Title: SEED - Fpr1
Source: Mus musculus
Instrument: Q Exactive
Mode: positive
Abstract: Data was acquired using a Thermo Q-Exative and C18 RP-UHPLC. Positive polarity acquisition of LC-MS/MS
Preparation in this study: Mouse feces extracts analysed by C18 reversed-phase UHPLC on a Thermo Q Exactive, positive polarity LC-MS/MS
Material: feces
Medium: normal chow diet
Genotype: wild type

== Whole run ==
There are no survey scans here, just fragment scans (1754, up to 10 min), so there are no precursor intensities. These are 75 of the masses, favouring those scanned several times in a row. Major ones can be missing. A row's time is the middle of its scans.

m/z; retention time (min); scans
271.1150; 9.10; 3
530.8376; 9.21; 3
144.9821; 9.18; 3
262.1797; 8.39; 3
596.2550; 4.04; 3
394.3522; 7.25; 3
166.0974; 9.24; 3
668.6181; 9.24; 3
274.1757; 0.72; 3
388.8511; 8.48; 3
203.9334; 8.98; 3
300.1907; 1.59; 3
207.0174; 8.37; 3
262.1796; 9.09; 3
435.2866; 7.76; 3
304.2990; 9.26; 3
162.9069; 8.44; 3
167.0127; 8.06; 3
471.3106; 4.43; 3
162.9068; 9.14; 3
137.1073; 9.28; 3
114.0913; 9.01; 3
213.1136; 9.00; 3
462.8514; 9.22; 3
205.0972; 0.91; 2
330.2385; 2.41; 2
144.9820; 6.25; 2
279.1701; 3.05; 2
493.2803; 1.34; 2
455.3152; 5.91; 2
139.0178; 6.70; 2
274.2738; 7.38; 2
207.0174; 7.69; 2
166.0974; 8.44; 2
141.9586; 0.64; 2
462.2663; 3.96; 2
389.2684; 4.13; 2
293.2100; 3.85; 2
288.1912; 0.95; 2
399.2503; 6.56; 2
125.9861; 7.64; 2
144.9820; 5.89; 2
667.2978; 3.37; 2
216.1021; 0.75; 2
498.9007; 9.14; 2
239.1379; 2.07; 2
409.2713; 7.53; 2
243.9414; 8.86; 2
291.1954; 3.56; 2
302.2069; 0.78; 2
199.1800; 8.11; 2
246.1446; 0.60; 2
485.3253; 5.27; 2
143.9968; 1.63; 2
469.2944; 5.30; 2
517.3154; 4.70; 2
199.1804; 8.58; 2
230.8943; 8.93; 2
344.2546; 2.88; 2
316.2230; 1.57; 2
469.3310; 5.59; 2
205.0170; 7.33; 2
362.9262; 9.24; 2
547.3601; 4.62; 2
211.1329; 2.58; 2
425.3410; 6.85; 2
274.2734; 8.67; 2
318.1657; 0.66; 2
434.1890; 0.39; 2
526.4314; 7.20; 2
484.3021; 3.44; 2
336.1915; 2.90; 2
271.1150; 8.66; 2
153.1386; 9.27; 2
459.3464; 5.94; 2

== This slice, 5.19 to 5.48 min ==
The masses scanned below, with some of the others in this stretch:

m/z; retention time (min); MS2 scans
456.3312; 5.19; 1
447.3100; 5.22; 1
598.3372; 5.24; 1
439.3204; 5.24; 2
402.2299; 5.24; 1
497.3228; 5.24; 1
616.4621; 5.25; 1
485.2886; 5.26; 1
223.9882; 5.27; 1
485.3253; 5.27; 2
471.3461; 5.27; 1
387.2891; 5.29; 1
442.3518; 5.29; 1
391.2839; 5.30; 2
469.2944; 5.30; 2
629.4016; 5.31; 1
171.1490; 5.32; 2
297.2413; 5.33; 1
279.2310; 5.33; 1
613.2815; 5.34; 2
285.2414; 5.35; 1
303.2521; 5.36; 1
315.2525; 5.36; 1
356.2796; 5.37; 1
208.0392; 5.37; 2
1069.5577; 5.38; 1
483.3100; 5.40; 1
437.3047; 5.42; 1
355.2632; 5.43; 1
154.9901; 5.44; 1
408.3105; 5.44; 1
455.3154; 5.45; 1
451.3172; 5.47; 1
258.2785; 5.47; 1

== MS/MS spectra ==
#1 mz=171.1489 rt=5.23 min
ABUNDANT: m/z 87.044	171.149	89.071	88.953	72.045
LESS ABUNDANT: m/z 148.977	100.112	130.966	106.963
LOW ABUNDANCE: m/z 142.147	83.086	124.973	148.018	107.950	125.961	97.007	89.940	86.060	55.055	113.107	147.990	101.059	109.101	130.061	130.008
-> Likely formula C9H18N2O ([M+H]+, ion C9H19N2O+).

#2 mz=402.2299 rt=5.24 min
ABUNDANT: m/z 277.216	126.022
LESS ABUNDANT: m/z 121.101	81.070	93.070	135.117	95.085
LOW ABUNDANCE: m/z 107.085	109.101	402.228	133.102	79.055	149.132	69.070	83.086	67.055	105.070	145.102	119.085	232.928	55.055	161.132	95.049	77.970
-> A weak lead: FA 18:3;O amide of taurine, C20H35NO5S, [M+H]+.
Fragment ions: 402.228: C20H36NO5S+ precursor; 277.216: C18H29O2+; 161.132: C12H17+; 149.132: C11H17+; 145.102: C11H13+; 135.117: C10H15+; 133.102: C10H13+; 126.022: C2H8NO3S+; 121.101: C9H13+; 119.085: C9H11+; 109.101: C8H13+; 107.085: C8H11+; 105.070: C8H9+; 95.085: C7H11+; 95.049: C6H7O+; 93.070: C7H9+; 83.086: C6H11+; 81.070: C6H9+; 79.055: C6H7+; 69.070: C5H9+; 67.055: C5H7+; 55.055: C4H7+

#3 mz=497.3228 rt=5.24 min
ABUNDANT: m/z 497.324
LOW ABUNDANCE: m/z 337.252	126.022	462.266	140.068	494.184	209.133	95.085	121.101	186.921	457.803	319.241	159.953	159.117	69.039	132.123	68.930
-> Ion formula probably C29H46NaO5+. Another ion of the same compound would help confirm this.

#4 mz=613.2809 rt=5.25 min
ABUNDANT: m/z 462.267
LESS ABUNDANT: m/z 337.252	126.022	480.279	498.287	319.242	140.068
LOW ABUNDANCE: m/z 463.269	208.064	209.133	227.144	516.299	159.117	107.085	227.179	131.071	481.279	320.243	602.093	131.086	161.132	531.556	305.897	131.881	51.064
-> Composition C26H49N2O10S2+; not identified further.
Fragment ions: 516.299: C26H46NO7S+ (H3NO3S lost); 208.064: C7H14NO4S+; 159.117: C12H15+; 126.022: C2H8NO3S+; 107.085: C8H11+

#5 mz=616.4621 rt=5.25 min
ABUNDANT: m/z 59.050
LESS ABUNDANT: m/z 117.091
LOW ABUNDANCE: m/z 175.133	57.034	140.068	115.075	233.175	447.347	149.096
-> [M+NH4]+ of C30H62O11, probably PPG (10), CC(O)COC(C)COC(C)COC(C)COC(C)COC(C)COC(C)COC(C)COC(C)COC(C)CO.
Possible structures for C30H62O11 [M+NH4]+ (probability): PPG (10), CC(O)COC(C)COC(C)COC(C)COC(C)COC(C)COC(C)COC(C)COC(C)COC(C)CO, p=0.81; CC(O)COC(C)COC(C)COC(C)COC(C)COCC(C)OCC(C)OCC(C)OCC(C)OCC(C)O, p=0.06; something else, p=0.13
Fragment ions: 233.175: C12H25O4+; 175.133: C9H19O3+; 117.091: C6H13O2+; 115.075: C6H11O2+; 59.050: C3H7O+; 57.034: C3H5O+

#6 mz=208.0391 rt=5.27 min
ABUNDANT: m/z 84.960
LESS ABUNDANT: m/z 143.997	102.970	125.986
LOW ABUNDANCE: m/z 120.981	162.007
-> Probably not a sample metabolite as such: calcium adduct ion, CaC7H10N3O2+.

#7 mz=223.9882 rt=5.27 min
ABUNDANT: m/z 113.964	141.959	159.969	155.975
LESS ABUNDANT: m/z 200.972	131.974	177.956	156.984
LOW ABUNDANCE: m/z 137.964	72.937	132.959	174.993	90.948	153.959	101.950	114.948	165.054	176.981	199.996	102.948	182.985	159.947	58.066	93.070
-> Reads as inorganic or metal-containing ion.

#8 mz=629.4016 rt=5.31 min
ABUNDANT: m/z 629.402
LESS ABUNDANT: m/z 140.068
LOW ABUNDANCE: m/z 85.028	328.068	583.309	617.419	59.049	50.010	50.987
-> Composition C35H58NaO8+; not identified further. Another ion of the same compound would help confirm this.

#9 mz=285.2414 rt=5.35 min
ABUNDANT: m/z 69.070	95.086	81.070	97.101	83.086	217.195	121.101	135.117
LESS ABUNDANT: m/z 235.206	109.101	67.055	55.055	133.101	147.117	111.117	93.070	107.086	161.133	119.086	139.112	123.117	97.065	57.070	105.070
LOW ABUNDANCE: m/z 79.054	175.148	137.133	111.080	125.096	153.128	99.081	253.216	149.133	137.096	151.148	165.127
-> Composition C17H33O3+; not identified further.
Fragment ions: 253.216: C16H29O2+ (CH4O lost); 235.206: C16H27O+; 217.195: C16H25+; 153.128: C10H17O+; 151.148: C11H19+; 149.133: C11H17+; 147.117: C11H15+; 139.112: C9H15O+; 137.133: C10H17+; 137.096: C9H13O+; 135.117: C10H15+; 133.101: C10H13+; 125.096: C8H13O+; 123.117: C9H15+; 121.101: C9H13+; 119.086: C9H11+; 111.117: C8H15+; 111.080: C7H11O+; 109.101: C8H13+; 107.086: C8H11+; 105.070: C8H9+; 99.081: C6H11O+; 97.101: C7H13+; 97.065: C6H9O+; 95.086: C7H11+; 93.070: C7H9+; 83.086: C6H11+; 81.070: C6H9+; 79.054: C6H7+; 69.070: C5H9+; 67.055: C5H7+; 57.070: C4H9+; 55.055: C4H7+

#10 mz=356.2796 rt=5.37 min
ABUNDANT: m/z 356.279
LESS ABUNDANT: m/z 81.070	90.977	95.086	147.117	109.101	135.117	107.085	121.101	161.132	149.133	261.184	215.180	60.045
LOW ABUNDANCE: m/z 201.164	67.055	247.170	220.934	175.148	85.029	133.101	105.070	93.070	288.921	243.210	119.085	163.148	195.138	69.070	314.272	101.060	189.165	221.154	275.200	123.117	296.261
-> Composition C20H38NO4+; not identified further. A better scan would help confirm this.
Fragment ions: 356.279: C20H38NO4+ precursor; 275.200: C18H27O2+; 261.184: C17H25O2+; 243.210: C18H27+; 195.138: C12H19O2+; 175.148: C13H19+; 163.148: C12H19+; 161.132: C12H17+; 149.133: C11H17+; 147.117: C11H15+; 135.117: C10H15+; 133.101: C10H13+; 123.117: C9H15+; 121.101: C9H13+; 119.085: C9H11+; 109.101: C8H13+; 107.085: C8H11+; 105.070: C8H9+; 101.060: C5H9O2+; 95.086: C7H11+; 93.070: C7H9+; 85.029: C4H5O2+; 81.070: C6H9+; 69.070: C5H9+; 67.055: C5H7+; 60.045: C2H6NO+

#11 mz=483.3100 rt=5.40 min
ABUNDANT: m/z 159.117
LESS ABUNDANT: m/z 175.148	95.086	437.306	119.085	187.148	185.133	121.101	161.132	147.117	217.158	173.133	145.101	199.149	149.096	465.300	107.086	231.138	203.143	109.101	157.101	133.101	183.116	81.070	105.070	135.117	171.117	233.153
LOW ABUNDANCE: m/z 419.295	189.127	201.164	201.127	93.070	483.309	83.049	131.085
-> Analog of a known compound (C#CCOC(=O)C1(C)CCC2(C)CCC3(C)C(=C2C1)CC(=O)C1C2(C)CCC(OC(C)=O)C(C)(C)C2CCC13C); mass difference -68.0626, -C5H8. That gives C30H42O5 ([M+H]+). The formula is firmer than the structure.
Fragment ions: 483.309: C30H43O5+ precursor; 217.158: C15H21O+; 203.143: C14H19O+; 201.164: C15H21+; 199.149: C15H19+; 187.148: C14H19+; 185.133: C14H17+; 175.148: C13H19+; 173.133: C13H17+; 171.117: C13H15+; 161.132: C12H17+; 159.117: C12H15+; 157.101: C12H13+; 149.096: C10H13O+; 147.117: C11H15+; 145.101: C11H13+; 135.117: C10H15+; 133.101: C10H13+; 131.085: C10H11+; 121.101: C9H13+; 119.085: C9H11+; 109.101: C8H13+; 107.086: C8H11+; 105.070: C8H9+; 95.086: C7H11+; 93.070: C7H9+; 83.049: C5H7O+; 81.070: C6H9+

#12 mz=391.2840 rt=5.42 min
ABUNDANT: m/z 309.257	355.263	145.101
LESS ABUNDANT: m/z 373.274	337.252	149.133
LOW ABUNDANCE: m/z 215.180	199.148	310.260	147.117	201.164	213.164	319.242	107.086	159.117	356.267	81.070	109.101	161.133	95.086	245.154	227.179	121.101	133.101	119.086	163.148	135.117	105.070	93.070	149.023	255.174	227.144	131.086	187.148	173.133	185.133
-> [M+H]+, C24H38O4, CC(CCC(=O)O)C1CCC2C3CCC4CC(O)CCC4(C)C3CC(=O)C12C, 12-Ketolithocholic acid [level 2].
Fragment ions: 373.274: C24H37O3+ (H2O lost); 355.263: C24H35O2+ (2 H2O lost); 337.252: C24H33O+ (3 H2O lost); 319.242: C24H31+; 309.257: C23H33+; 245.154: C16H21O2+; 227.179: C17H23+; 215.180: C16H23+; 213.164: C16H21+; 201.164: C15H21+; 199.148: C15H19+; 187.148: C14H19+; 185.133: C14H17+; 173.133: C13H17+; 163.148: C12H19+; 161.133: C12H17+; 159.117: C12H15+; 149.133: C11H17+; 147.117: C11H15+; 145.101: C11H13+; 135.117: C10H15+; 133.101: C10H13+; 131.086: C10H11+; 121.101: C9H13+; 119.086: C9H11+; 109.101: C8H13+; 107.086: C8H11+; 105.070: C8H9+; 95.086: C7H11+; 93.070: C7H9+; 81.070: C6H9+

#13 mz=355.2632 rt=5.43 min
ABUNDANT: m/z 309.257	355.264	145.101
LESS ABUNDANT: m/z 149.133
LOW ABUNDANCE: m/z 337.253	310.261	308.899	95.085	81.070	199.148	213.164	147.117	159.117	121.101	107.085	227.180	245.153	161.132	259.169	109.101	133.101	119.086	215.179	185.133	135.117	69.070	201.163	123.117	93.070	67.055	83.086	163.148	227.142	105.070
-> Composition C24H35O2+; not identified further. Possibly formed in the source.
Fragment ions: 355.264: C24H35O2+ precursor; 337.253: C24H33O+ (H2O lost); 309.257: C23H33+ (CH2O2 lost); 259.169: C17H23O2+ (C7H12 lost); 245.153: C16H21O2+; 227.180: C17H23+; 213.164: C16H21+; 199.148: C15H19+; 161.132: C12H17+; 159.117: C12H15+; 149.133: C11H17+; 147.117: C11H15+; 145.101: C11H13+; 133.101: C10H13+; 121.101: C9H13+; 119.086: C9H11+; 109.101: C8H13+; 107.085: C8H11+; 95.085: C7H11+; 81.070: C6H9+

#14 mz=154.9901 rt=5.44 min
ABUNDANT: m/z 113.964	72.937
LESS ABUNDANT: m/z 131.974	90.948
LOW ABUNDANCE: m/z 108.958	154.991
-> Reads as inorganic or metal-containing ion.

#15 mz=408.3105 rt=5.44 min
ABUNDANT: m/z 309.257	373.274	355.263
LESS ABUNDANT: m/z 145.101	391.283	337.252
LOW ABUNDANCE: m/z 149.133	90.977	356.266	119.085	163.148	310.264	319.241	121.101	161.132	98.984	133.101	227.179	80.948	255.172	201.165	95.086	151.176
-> Tentatively 12-Ketolithocholic acid, CC(CCC(=O)O)C1CCC2C3CCC4CC(O)CCC4(C)C3CC(=O)C12C (C24H38O4, [M+NH4]+). Class: Steroids and steroid derivatives.
Possible structures for C24H38O4 [M+NH4]+ (probability): 12-Ketolithocholic acid, CC(CCC(=O)O)C1CCC2C3CCC4CC(O)CCC4(C)C3CC(=O)C12C, p=0.56; 7beta-Hydroxy-12-oxo-5beta-cholan-24-oic Acid, CC(CCC(=O)O)C1CCC2C3C(O)CC4CCCCC4(C)C3CC(=O)C12C, p=0.07; 3a,7k-chenodeoxy-cholic-acid, CC(CCC(=O)O)C1CCC2C3C(=O)CC4CC(O)CCC4(C)C3CCC12C, p=0.06; something else, p=0.31
Fragment ions: 391.283: C24H39O4+ (NH3 lost); 373.274: C24H37O3+ (H2O + NH3 lost); 355.263: C24H35O2+ (2 H2O + NH3 lost); 337.252: C24H33O+; 309.257: C23H33+; 163.148: C12H19+; 161.132: C12H17+; 149.133: C11H17+; 145.101: C11H13+; 133.101: C10H13+; 121.101: C9H13+; 119.085: C9H11+; 95.086: C7H11+

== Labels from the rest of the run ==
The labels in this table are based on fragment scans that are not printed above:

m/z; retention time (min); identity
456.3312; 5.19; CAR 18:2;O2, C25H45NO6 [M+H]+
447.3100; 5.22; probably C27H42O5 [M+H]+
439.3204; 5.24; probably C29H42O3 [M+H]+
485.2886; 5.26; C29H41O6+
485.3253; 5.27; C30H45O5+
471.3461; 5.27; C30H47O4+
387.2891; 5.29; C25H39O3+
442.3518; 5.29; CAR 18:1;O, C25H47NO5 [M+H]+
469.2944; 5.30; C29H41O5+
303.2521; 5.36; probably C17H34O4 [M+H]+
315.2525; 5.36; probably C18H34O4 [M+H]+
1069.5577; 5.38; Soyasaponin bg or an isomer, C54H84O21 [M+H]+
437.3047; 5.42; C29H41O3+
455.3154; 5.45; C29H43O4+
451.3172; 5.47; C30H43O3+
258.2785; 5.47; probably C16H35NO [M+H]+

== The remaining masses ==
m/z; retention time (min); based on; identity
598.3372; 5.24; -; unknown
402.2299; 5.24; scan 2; tentatively FA 18:3;O amide of taurine, C20H35NO5S [M+H]+
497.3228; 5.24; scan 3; tentatively C29H46NaO5+
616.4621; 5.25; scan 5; likely PPG (10), C30H62O11 [M+NH4]+, usually a lab contaminant
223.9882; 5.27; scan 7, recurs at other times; probably an inorganic or metal-containing ion (perhaps background, or a peak's tail)
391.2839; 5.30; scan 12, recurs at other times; putatively 12-Ketolithocholic acid, C24H38O4 [M+H]+ (perhaps background, or a peak's tail)
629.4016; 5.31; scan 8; probably C35H58NaO8+
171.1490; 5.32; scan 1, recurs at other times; probably C9H18N2O [M+H]+ (perhaps background, or a peak's tail)
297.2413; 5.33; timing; probably [M+H-H2O]+ of the molecule that gives 315.2525 (C18H34O4)
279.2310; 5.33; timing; probably [M+H-2H2O]+ of the molecule that gives 315.2525 (C18H34O4)
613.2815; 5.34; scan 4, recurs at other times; C26H49N2O10S2+ (perhaps background, or a peak's tail)
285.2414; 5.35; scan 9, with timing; probably [M+H-H2O]+ of the molecule that gives 303.2521 (C17H34O4)
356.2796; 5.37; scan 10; probably C20H38NO4+
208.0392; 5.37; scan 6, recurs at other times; probably a calcium adduct ion (perhaps background, or a peak's tail)
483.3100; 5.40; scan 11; probably C30H42O5 [M+H]+
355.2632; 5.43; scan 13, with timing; probably [M+H-2H2O]+ of the molecule that gives 408.3105 (tentatively 12-Ketolithocholic acid)
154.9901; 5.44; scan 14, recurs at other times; probably an inorganic or metal-containing ion (perhaps background, or a peak's tail)
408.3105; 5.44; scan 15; tentatively 12-Ketolithocholic acid, C24H38O4 [M+NH4]+

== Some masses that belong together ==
- At 5.36 min, 2 masses probably come from one molecule, C17H34O4: 303.2521 [M+H]+ and 285.2414 [M+H-H2O]+.
- At 5.36 min, 3 masses probably come from one molecule, C18H34O4: 315.2525 [M+H]+, 297.2413 [M+H-H2O]+ and 279.2310 [M+H-2H2O]+.
- At 5.44 min, 2 masses probably come from one molecule, tentatively 12-Ketolithocholic acid (C24H38O4): 408.3105 [M+NH4]+ and 355.2632 [M+H-2H2O]+.